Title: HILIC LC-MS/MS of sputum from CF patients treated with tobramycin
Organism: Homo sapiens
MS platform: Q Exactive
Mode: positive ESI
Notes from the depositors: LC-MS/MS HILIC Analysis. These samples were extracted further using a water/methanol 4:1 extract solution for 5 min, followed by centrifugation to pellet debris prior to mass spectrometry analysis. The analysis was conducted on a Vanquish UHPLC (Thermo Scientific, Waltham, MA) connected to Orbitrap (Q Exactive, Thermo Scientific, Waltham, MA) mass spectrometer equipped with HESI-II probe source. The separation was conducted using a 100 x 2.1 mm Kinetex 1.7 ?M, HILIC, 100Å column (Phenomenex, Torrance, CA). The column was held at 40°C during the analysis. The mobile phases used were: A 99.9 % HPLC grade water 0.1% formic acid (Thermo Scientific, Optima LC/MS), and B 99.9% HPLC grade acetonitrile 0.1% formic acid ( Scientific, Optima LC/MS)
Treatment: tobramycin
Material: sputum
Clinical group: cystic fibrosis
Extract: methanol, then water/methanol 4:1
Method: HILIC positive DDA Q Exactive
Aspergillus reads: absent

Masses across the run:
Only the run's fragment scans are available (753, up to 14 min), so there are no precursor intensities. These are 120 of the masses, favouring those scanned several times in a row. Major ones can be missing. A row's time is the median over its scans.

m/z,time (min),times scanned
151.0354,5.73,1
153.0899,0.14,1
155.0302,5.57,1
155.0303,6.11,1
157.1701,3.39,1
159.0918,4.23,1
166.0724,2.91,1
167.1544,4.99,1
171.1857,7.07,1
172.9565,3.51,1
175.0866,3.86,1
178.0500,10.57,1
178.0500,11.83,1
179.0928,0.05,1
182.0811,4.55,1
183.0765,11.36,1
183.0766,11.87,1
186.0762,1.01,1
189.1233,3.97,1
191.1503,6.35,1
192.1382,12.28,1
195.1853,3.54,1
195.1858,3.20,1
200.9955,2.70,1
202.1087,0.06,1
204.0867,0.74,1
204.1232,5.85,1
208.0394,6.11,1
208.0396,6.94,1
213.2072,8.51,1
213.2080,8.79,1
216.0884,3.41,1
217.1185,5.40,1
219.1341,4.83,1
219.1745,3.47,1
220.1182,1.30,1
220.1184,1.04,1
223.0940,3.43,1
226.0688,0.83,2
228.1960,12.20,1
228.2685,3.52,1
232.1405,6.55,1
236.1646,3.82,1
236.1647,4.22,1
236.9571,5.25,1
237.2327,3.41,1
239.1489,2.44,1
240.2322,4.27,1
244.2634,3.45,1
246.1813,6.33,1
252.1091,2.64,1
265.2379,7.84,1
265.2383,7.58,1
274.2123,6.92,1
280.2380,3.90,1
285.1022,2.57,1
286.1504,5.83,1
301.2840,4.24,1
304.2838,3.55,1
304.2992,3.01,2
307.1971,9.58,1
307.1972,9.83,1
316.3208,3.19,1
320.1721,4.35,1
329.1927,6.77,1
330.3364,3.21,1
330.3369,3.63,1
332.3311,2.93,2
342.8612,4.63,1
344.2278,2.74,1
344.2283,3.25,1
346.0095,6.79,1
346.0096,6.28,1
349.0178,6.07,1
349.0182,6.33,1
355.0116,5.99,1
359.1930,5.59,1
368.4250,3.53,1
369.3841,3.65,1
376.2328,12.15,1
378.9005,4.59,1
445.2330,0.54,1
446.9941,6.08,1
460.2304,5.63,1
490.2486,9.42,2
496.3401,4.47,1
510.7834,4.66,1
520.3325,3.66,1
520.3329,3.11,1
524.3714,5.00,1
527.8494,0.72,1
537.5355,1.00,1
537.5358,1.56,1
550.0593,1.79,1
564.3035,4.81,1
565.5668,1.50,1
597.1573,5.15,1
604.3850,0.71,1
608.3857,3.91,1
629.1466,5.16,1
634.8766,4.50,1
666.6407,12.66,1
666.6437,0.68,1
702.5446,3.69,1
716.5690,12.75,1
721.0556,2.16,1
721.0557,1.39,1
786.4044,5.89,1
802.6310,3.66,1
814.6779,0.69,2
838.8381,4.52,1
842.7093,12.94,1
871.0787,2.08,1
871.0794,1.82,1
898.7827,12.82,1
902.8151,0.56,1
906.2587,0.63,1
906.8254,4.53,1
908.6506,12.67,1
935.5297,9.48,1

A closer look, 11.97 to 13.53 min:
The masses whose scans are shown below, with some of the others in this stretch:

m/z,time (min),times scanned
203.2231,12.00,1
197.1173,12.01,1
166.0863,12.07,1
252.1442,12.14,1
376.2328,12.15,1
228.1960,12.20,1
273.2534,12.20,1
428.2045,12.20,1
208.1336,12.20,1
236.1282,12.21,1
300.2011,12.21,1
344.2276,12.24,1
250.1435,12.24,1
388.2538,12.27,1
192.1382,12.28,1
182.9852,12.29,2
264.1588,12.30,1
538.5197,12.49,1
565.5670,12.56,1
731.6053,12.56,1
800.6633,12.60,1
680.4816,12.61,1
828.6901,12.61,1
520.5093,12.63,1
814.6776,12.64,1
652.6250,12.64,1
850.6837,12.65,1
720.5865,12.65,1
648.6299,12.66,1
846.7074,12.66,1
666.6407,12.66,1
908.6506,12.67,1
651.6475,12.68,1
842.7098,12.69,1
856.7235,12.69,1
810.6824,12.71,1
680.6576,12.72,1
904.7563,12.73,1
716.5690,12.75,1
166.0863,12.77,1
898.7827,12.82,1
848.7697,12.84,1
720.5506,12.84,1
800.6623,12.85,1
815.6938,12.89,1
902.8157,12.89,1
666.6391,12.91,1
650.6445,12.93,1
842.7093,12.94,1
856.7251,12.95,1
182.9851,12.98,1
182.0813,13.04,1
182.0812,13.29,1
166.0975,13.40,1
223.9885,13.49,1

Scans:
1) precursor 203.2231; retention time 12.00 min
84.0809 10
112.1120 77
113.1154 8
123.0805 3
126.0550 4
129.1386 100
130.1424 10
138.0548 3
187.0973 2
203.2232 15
[M+H]+ of C10H26N4, probably Spermine, NCCCNCCCCNCCCN.
Chance of each structure for C10H26N4 [M+H]+: Spermine, NCCCNCCCCNCCCN: 0.83; not listed: 0.17
Peaks: 203.2232 precursor; 129.1386 C7H17N2+ from *CCCCNCCCN; 84.0809 C5H10N+

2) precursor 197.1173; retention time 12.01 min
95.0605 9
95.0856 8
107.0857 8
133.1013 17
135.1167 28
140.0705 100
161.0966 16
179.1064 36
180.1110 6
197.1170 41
[M+H]+ of C11H16O3, probably Loliolide, CC1(C)CC(O)CC2(C)OC(=O)C=C12.

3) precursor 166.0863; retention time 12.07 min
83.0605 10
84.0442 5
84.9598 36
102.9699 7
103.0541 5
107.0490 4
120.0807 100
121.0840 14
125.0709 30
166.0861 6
[M+H]+ of C9H11NO2; a weak lead is Phenylalanine, NC(Cc1ccccc1)C(=O)O or something close to it. Class: Carboxylic acids and derivatives.
Chance of each structure for C9H11NO2 [M+H]+: Phenylalanine, NC(Cc1ccccc1)C(=O)O: 0.45; not listed: 0.55
Peaks: 166.0861 precursor; 120.0807 C8H10N+ (CH2O2 lost); 107.0490 C7H7O+ (C2H5NO lost); 103.0541 C8H7+ (CH5NO2 lost); 84.0442 C4H6NO+ (C5H6O lost)

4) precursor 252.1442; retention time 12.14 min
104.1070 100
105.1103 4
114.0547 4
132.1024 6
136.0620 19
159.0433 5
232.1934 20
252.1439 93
Likely formula C10H22NO6 ([M]+, ion C10H22NO6+).
Chance of each structure for C10H22NO6 [M]+: C[N+](C)(C)CCOC(=O)C(O)C(O)C(O)CO (in silico): 0.20; not listed: 0.80
Peaks: 252.1439 precursor; 132.1024 C6H14NO2+; 114.0547 C5H8NO2+; 104.1070 C5H14NO+

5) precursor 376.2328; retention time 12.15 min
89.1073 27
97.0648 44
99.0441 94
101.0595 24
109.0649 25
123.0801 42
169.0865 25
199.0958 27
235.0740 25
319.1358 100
Fragments with one fitting formula: 169.0865 C9H13O3+, 123.0801 C8H11O+, 109.0649 C7H9O+, 101.0595 C5H9O2+, 99.0441 C5H7O2+, 97.0648 C6H9O+, 89.1073 C4H13N2+.

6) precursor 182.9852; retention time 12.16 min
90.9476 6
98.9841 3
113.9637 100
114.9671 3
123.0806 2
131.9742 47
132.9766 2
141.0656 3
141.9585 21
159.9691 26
Reads as inorganic or metal-containing ion.

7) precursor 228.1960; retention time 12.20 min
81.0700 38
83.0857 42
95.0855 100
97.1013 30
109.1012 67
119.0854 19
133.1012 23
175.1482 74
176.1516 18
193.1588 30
Ion formula C13H26NO2+; adduct and structure open.
Peaks: 193.1588 C13H21O+ (H2O + NH3 lost); 175.1482 C13H19+ (2 H2O + NH3 lost); 133.1012 C10H13+; 119.0854 C9H11+; 109.1012 C8H13+; 97.1013 C7H13+; 95.0855 C7H11+; 83.0857 C6H11+; 81.0700 C6H9+

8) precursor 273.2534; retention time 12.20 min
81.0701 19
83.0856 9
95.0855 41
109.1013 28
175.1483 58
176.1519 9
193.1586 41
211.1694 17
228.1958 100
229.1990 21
Ranked ion formulas (unconfirmed): C15H33N2O2+, score 0.08. Losses from the precursor: C2H7N to 228.1958. Fragments with one fitting formula: 95.0855 C7H11+, 83.0856 C6H11+.

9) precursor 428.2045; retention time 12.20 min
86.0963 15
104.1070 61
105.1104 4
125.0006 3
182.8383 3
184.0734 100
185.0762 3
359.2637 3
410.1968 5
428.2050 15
Lipid LPC 9:1;O2 (C17H34NO9P, [M+H]+); chains and positions are not fixed.
Peaks: 428.2050 precursor; 184.0734 C5H15NO4P+; 104.1070 C5H14NO+; 86.0963 C5H12N+

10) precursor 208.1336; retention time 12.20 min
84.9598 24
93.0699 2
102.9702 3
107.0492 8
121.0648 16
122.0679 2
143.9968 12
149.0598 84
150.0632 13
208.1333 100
Ion formula C12H18NO2+; adduct and structure open.
Chance of each structure for C12H17NO2 [M]+: Phenylalanine betaine, C[N+](C)(C)C(Cc1ccccc1)C(=O)[O-]: 0.12; not listed: 0.88
Peaks: 208.1333 precursor; 149.0598 C9H9O2+ (C3H9N lost); 121.0648 C8H9O+ (C4H9NO lost); 107.0492 C7H7O+

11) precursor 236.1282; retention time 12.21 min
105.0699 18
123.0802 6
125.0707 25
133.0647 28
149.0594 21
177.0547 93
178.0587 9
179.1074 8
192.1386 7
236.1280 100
Ion formula C13H18NO3+; adduct and structure open.
Peaks: 236.1280 precursor; 192.1386 C12H18NO+ (CO2 lost); 179.1074 C11H15O2+ (C2H3NO lost); 177.0547 C10H9O3+ (C3H9N lost); 149.0594 C9H9O2+ (C4H9NO lost); 133.0647 C9H9O+; 123.0802 C8H11O+; 105.0699 C8H9+

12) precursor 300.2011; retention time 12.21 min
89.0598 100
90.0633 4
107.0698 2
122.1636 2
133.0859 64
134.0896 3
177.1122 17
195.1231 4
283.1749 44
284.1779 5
Hexaethylene glycol, OCCOCCOCCOCCOCCOCCO or a close isomer (C12H26O7, [M+NH4]+).
Chance of each structure for C12H26O7 [M+NH4]+: Hexaethylene glycol, OCCOCCOCCOCCOCCOCCO: 0.47; not listed: 0.53
Peaks: 283.1749 C12H27O7+ (NH3 lost); 133.0859 C6H13O3+; 89.0598 C4H9O2+

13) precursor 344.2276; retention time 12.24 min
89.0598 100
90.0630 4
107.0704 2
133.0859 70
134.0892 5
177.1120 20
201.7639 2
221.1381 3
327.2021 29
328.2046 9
heptaethylene glycol, OCCOCCOCCOCCOCCOCCOCCO or a close isomer (C14H30O8, [M+NH4]+).
Chance of each structure for C14H30O8 [M+NH4]+: heptaethylene glycol, OCCOCCOCCOCCOCCOCCOCCO: 0.48; not listed: 0.52
Peaks: 327.2021 C14H31O8+ (NH3 lost); 177.1120 C8H17O4+; 133.0859 C6H13O3+; 89.0598 C4H9O2+

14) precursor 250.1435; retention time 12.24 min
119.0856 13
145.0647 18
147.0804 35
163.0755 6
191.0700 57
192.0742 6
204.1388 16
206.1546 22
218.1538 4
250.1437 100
Ion formula C14H20NO3+; adduct and structure open.
Peaks: 250.1437 precursor; 206.1546 C13H20NO+ (CO2 lost); 204.1388 C13H18NO+ (CH2O2 lost); 191.0700 C11H11O3+ (C3H9N lost); 163.0755 C10H11O2+ (C4H9NO lost); 147.0804 C10H11O+; 145.0647 C10H9O+; 119.0856 C9H11+

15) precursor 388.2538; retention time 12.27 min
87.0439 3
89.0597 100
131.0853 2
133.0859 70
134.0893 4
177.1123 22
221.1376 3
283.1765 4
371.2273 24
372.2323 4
Octaethylene glycol, OCCOCCOCCOCCOCCOCCOCCOCCO or a close isomer (C16H34O9, [M+NH4]+).
Chance of each structure for C16H34O9 [M+NH4]+: Octaethylene glycol, OCCOCCOCCOCCOCCOCCOCCOCCO: 0.45; not listed: 0.55
Peaks: 371.2273 C16H35O9+ (NH3 lost); 177.1123 C8H17O4+; 133.0859 C6H13O3+; 89.0597 C4H9O2+

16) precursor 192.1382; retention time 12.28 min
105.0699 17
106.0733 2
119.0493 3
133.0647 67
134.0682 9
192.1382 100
Ion formula C12H18NO+; adduct and structure open.
Chance of each structure for C12H18NO [M]+: trimethyl-[2-(4-methylphenyl)-2-oxoethyl]azanium, Cc1ccc(C(=O)C[N+](C)(C)C)cc1: 0.28; not listed: 0.72
Peaks: 192.1382 precursor; 133.0647 C9H9O+ (C3H9N lost); 119.0493 C8H7O+ (C4H11N lost); 105.0699 C8H9+ (C4H9NO lost)

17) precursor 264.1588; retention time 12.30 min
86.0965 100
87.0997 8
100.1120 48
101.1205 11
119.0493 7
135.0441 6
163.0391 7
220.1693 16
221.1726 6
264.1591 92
Tentative composition C15H22NO3+.
Peaks: 264.1591 precursor; 220.1693 C14H22NO+ (CO2 lost); 163.0391 C9H7O3+; 135.0441 C8H7O2+; 119.0493 C8H7O+; 100.1120 C6H14N+; 86.0965 C5H12N+

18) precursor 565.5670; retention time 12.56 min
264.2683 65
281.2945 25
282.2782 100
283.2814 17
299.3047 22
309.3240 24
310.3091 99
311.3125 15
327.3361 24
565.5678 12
[M+H]+ of C36H72N2O2; a weak lead is N-[2-(hexadecanoylamino)ethyl]octadecanamide, CCCCCCCCCCCCCCCCCC(=O)NCCNC(=O)CCCCCCCCCCCCCCC or something close to it.
Chance of each structure for C36H72N2O2 [M+H]+: N-[2-(hexadecanoylamino)ethyl]octadecanamide, CCCCCCCCCCCCCCCCCC(=O)NCCNC(=O)CCCCCCCCCCCCCCC: 0.42; not listed: 0.58
Peaks: 565.5678 precursor; 327.3361 C20H43N2O+; 299.3047 C18H39N2O+; 282.2782 C18H36NO+; 281.2945 C18H37N2+; 264.2683 C18H34N+

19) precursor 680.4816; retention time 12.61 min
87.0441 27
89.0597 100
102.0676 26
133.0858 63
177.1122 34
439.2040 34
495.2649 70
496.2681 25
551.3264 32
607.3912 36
Tentative composition C42H67NO4P+.

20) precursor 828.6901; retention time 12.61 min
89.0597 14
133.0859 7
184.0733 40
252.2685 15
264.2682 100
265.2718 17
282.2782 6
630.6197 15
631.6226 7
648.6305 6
Fragments with one fitting formula: 133.0859 C6H13O3+, 89.0597 C4H9O2+.

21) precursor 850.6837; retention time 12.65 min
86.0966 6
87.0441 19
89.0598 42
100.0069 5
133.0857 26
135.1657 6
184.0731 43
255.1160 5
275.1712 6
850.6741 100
Fragments with one fitting formula: 133.0857 C6H13O3+, 89.0598 C4H9O2+, 87.0441 C4H7O2+, 86.0966 C5H12N+. Possible markers: 133.0857 (polyethylene glycol unit), 89.0598 (polyethylene glycol unit).

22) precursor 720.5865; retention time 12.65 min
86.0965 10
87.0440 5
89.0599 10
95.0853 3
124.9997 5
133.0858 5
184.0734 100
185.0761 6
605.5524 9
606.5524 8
Likely the lipid PC O-32:0 (C40H82NO7P, [M+H]+).
Peaks: 605.5524 C39H73O4+; 184.0734 C5H15NO4P+; 124.9997 C2H6O4P+; 87.0440 C4H7O2+; 86.0965 C5H12N+

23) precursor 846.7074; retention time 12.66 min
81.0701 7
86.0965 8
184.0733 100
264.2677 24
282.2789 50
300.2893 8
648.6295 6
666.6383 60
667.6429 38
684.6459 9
Fragments with one fitting formula: 86.0965 C5H12N+, 81.0701 C6H9+.

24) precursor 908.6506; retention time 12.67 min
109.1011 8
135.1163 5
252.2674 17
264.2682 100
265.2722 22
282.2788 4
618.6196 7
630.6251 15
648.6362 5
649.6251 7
Likely formula C48H93NO12S ([M+H]+, ion C48H94NO12S+). Class: Sphingolipids.
Peaks: 618.6196 C41H80NO2+; 282.2788 C18H36NO+; 264.2682 C18H34N+; 135.1163 C10H15+; 109.1011 C8H13+

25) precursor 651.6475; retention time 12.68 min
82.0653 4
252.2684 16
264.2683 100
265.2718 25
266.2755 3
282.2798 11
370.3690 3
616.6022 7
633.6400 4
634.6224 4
Likely the lipid Cer 42:1;O2 (C42H83NO3, [M+H]+). The selected precursor is its M+1 isotope peak.

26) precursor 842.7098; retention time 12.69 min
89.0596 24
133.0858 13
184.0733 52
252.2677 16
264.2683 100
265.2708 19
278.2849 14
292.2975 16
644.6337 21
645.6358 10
Fragments with one fitting formula: 133.0858 C6H13O3+, 89.0596 C4H9O2+. Possible markers: 89.0596 (polyethylene glycol unit).

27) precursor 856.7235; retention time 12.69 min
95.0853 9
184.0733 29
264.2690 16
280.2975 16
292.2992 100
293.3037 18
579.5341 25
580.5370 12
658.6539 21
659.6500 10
A weak lead: HexCer 44:1;O3, C50H97NO9, [M+H]+.
Peaks: 659.6500 C48H83+; 579.5341 C37H71O4+; 292.2992 C20H38N+; 264.2690 C18H34N+; 95.0853 C7H11+

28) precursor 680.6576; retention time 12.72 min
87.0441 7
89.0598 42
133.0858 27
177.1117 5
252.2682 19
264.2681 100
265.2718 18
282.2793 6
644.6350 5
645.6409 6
A weak lead: Cer 43:1;O3, C43H85NO4, [M+H]+.
Peaks: 644.6350 C43H82NO2+ (2 H2O lost); 282.2793 C18H36NO+; 264.2681 C18H34N+; 252.2682 C17H34N+; 87.0441 C4H7O2+

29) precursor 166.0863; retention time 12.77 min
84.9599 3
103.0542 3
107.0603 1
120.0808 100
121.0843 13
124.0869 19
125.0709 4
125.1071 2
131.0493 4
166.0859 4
[M+H]+ of C9H11NO2; a weak lead is Phenylalanine, NC(Cc1ccccc1)C(=O)O or something close to it.
Chance of each structure for C9H11NO2 [M+H]+: Phenylalanine, NC(Cc1ccccc1)C(=O)O: 0.47; not listed: 0.53
Peaks: 166.0859 precursor; 120.0808 C8H10N+ (CH2O2 lost)

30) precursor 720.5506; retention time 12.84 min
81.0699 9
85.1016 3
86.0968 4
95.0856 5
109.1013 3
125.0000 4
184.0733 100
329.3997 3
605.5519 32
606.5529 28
Fragments with one fitting formula: 95.0856 C7H11+, 81.0699 C6H9+.

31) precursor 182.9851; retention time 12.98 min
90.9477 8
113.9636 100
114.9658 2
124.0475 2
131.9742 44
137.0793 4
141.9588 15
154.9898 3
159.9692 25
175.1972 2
Reads as inorganic or metal-containing ion.

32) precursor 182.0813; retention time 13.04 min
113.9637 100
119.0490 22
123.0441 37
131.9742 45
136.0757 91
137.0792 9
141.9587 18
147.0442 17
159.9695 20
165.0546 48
Ion formula C9H12NO3+; adduct and structure open.
Peaks: 165.0546 C9H9O3+ (NH3 lost); 147.0442 C9H7O2+ (H2O + NH3 lost); 136.0757 C8H10NO+ (CH2O2 lost); 123.0441 C7H7O2+ (C2H5NO lost); 119.0490 C8H7O+ (CH5NO2 lost)

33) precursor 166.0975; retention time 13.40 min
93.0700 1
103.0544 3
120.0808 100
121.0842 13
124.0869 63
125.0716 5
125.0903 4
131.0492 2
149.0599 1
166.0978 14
Likely formula C8H11N3O ([M+H]+, ion C8H12N3O+).

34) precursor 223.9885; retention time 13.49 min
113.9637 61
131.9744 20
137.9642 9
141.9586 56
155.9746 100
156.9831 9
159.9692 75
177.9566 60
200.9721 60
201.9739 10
Reads as inorganic or metal-containing ion.

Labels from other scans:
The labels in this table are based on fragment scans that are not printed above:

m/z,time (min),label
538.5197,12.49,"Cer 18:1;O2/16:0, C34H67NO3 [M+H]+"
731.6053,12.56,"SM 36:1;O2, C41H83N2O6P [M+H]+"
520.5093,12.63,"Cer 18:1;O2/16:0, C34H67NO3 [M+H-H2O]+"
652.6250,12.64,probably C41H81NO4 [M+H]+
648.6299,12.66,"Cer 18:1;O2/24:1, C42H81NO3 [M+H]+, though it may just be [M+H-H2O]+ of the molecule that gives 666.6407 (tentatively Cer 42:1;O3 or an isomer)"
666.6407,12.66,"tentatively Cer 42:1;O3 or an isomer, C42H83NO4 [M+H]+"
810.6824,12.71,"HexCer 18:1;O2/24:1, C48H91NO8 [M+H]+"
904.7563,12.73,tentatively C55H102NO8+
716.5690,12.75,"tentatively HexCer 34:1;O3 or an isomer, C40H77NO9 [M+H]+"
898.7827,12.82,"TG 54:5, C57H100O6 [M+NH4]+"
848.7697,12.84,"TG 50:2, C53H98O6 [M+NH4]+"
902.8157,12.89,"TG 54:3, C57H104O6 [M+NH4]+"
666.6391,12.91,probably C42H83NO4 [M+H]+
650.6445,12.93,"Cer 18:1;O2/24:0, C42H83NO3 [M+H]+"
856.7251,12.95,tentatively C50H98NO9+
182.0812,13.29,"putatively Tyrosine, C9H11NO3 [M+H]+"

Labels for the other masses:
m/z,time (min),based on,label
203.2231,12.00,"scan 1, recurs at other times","likely Spermine, C10H26N4 [M+H]+ (perhaps background, or a peak's tail)"
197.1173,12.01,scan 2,"likely Loliolide, C11H16O3 [M+H]+"
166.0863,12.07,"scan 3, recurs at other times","tentatively Phenylalanine or an isomer, C9H11NO2 [M+H]+ (perhaps background, or a peak's tail)"
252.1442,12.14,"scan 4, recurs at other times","probably C10H22NO6 [M]+ (perhaps background, or a peak's tail)"
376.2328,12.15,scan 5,no label
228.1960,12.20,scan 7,C13H26NO2+
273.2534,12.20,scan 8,no label
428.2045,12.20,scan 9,"LPC 9:1;O2, C17H34NO9P [M+H]+"
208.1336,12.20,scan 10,C12H18NO2+
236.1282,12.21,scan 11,C13H18NO3+
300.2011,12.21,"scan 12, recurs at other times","Hexaethylene glycol or an isomer, C12H26O7 [M+NH4]+, usually a lab contaminant (perhaps background, or a peak's tail)"
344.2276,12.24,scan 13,"heptaethylene glycol or an isomer, C14H30O8 [M+NH4]+, usually a lab contaminant"
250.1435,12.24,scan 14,C14H20NO3+
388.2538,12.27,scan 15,"Octaethylene glycol or an isomer, C16H34O9 [M+NH4]+, usually a lab contaminant"
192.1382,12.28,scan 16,C12H18NO+
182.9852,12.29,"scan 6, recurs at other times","probably an inorganic or metal-containing ion (perhaps background, or a peak's tail)"
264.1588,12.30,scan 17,tentatively C15H22NO3+
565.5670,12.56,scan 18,"tentatively N-[2-(hexadecanoylamino)ethyl]octadecanamide or an isomer, C36H72N2O2 [M+H]+, usually a lab contaminant"
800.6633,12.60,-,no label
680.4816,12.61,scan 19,tentatively C42H67NO4P+
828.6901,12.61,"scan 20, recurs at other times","no label (perhaps background, or a peak's tail)"
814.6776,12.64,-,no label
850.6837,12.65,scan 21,no label
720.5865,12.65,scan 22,"likely PC O-32:0, C40H82NO7P [M+H]+"
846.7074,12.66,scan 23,no label
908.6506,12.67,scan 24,probably C48H93NO12S [M+H]+
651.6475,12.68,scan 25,perhaps an isotope peak of C42H84NO3+
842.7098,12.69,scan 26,no label
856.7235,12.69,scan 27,"tentatively HexCer 44:1;O3, C50H97NO9 [M+H]+"
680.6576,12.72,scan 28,"tentatively Cer 43:1;O3, C43H85NO4 [M+H]+"
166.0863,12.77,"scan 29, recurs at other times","tentatively Phenylalanine or an isomer, C9H11NO2 [M+H]+ (perhaps background, or a peak's tail)"
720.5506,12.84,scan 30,no label
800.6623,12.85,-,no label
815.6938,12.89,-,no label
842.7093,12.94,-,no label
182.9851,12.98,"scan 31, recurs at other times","probably an inorganic or metal-containing ion (perhaps background, or a peak's tail)"
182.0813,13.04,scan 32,C9H12NO3+
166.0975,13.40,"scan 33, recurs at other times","probably C8H11N3O [M+H]+ (perhaps background, or a peak's tail)"
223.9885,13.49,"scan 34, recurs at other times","probably an inorganic or metal-containing ion (perhaps background, or a peak's tail)"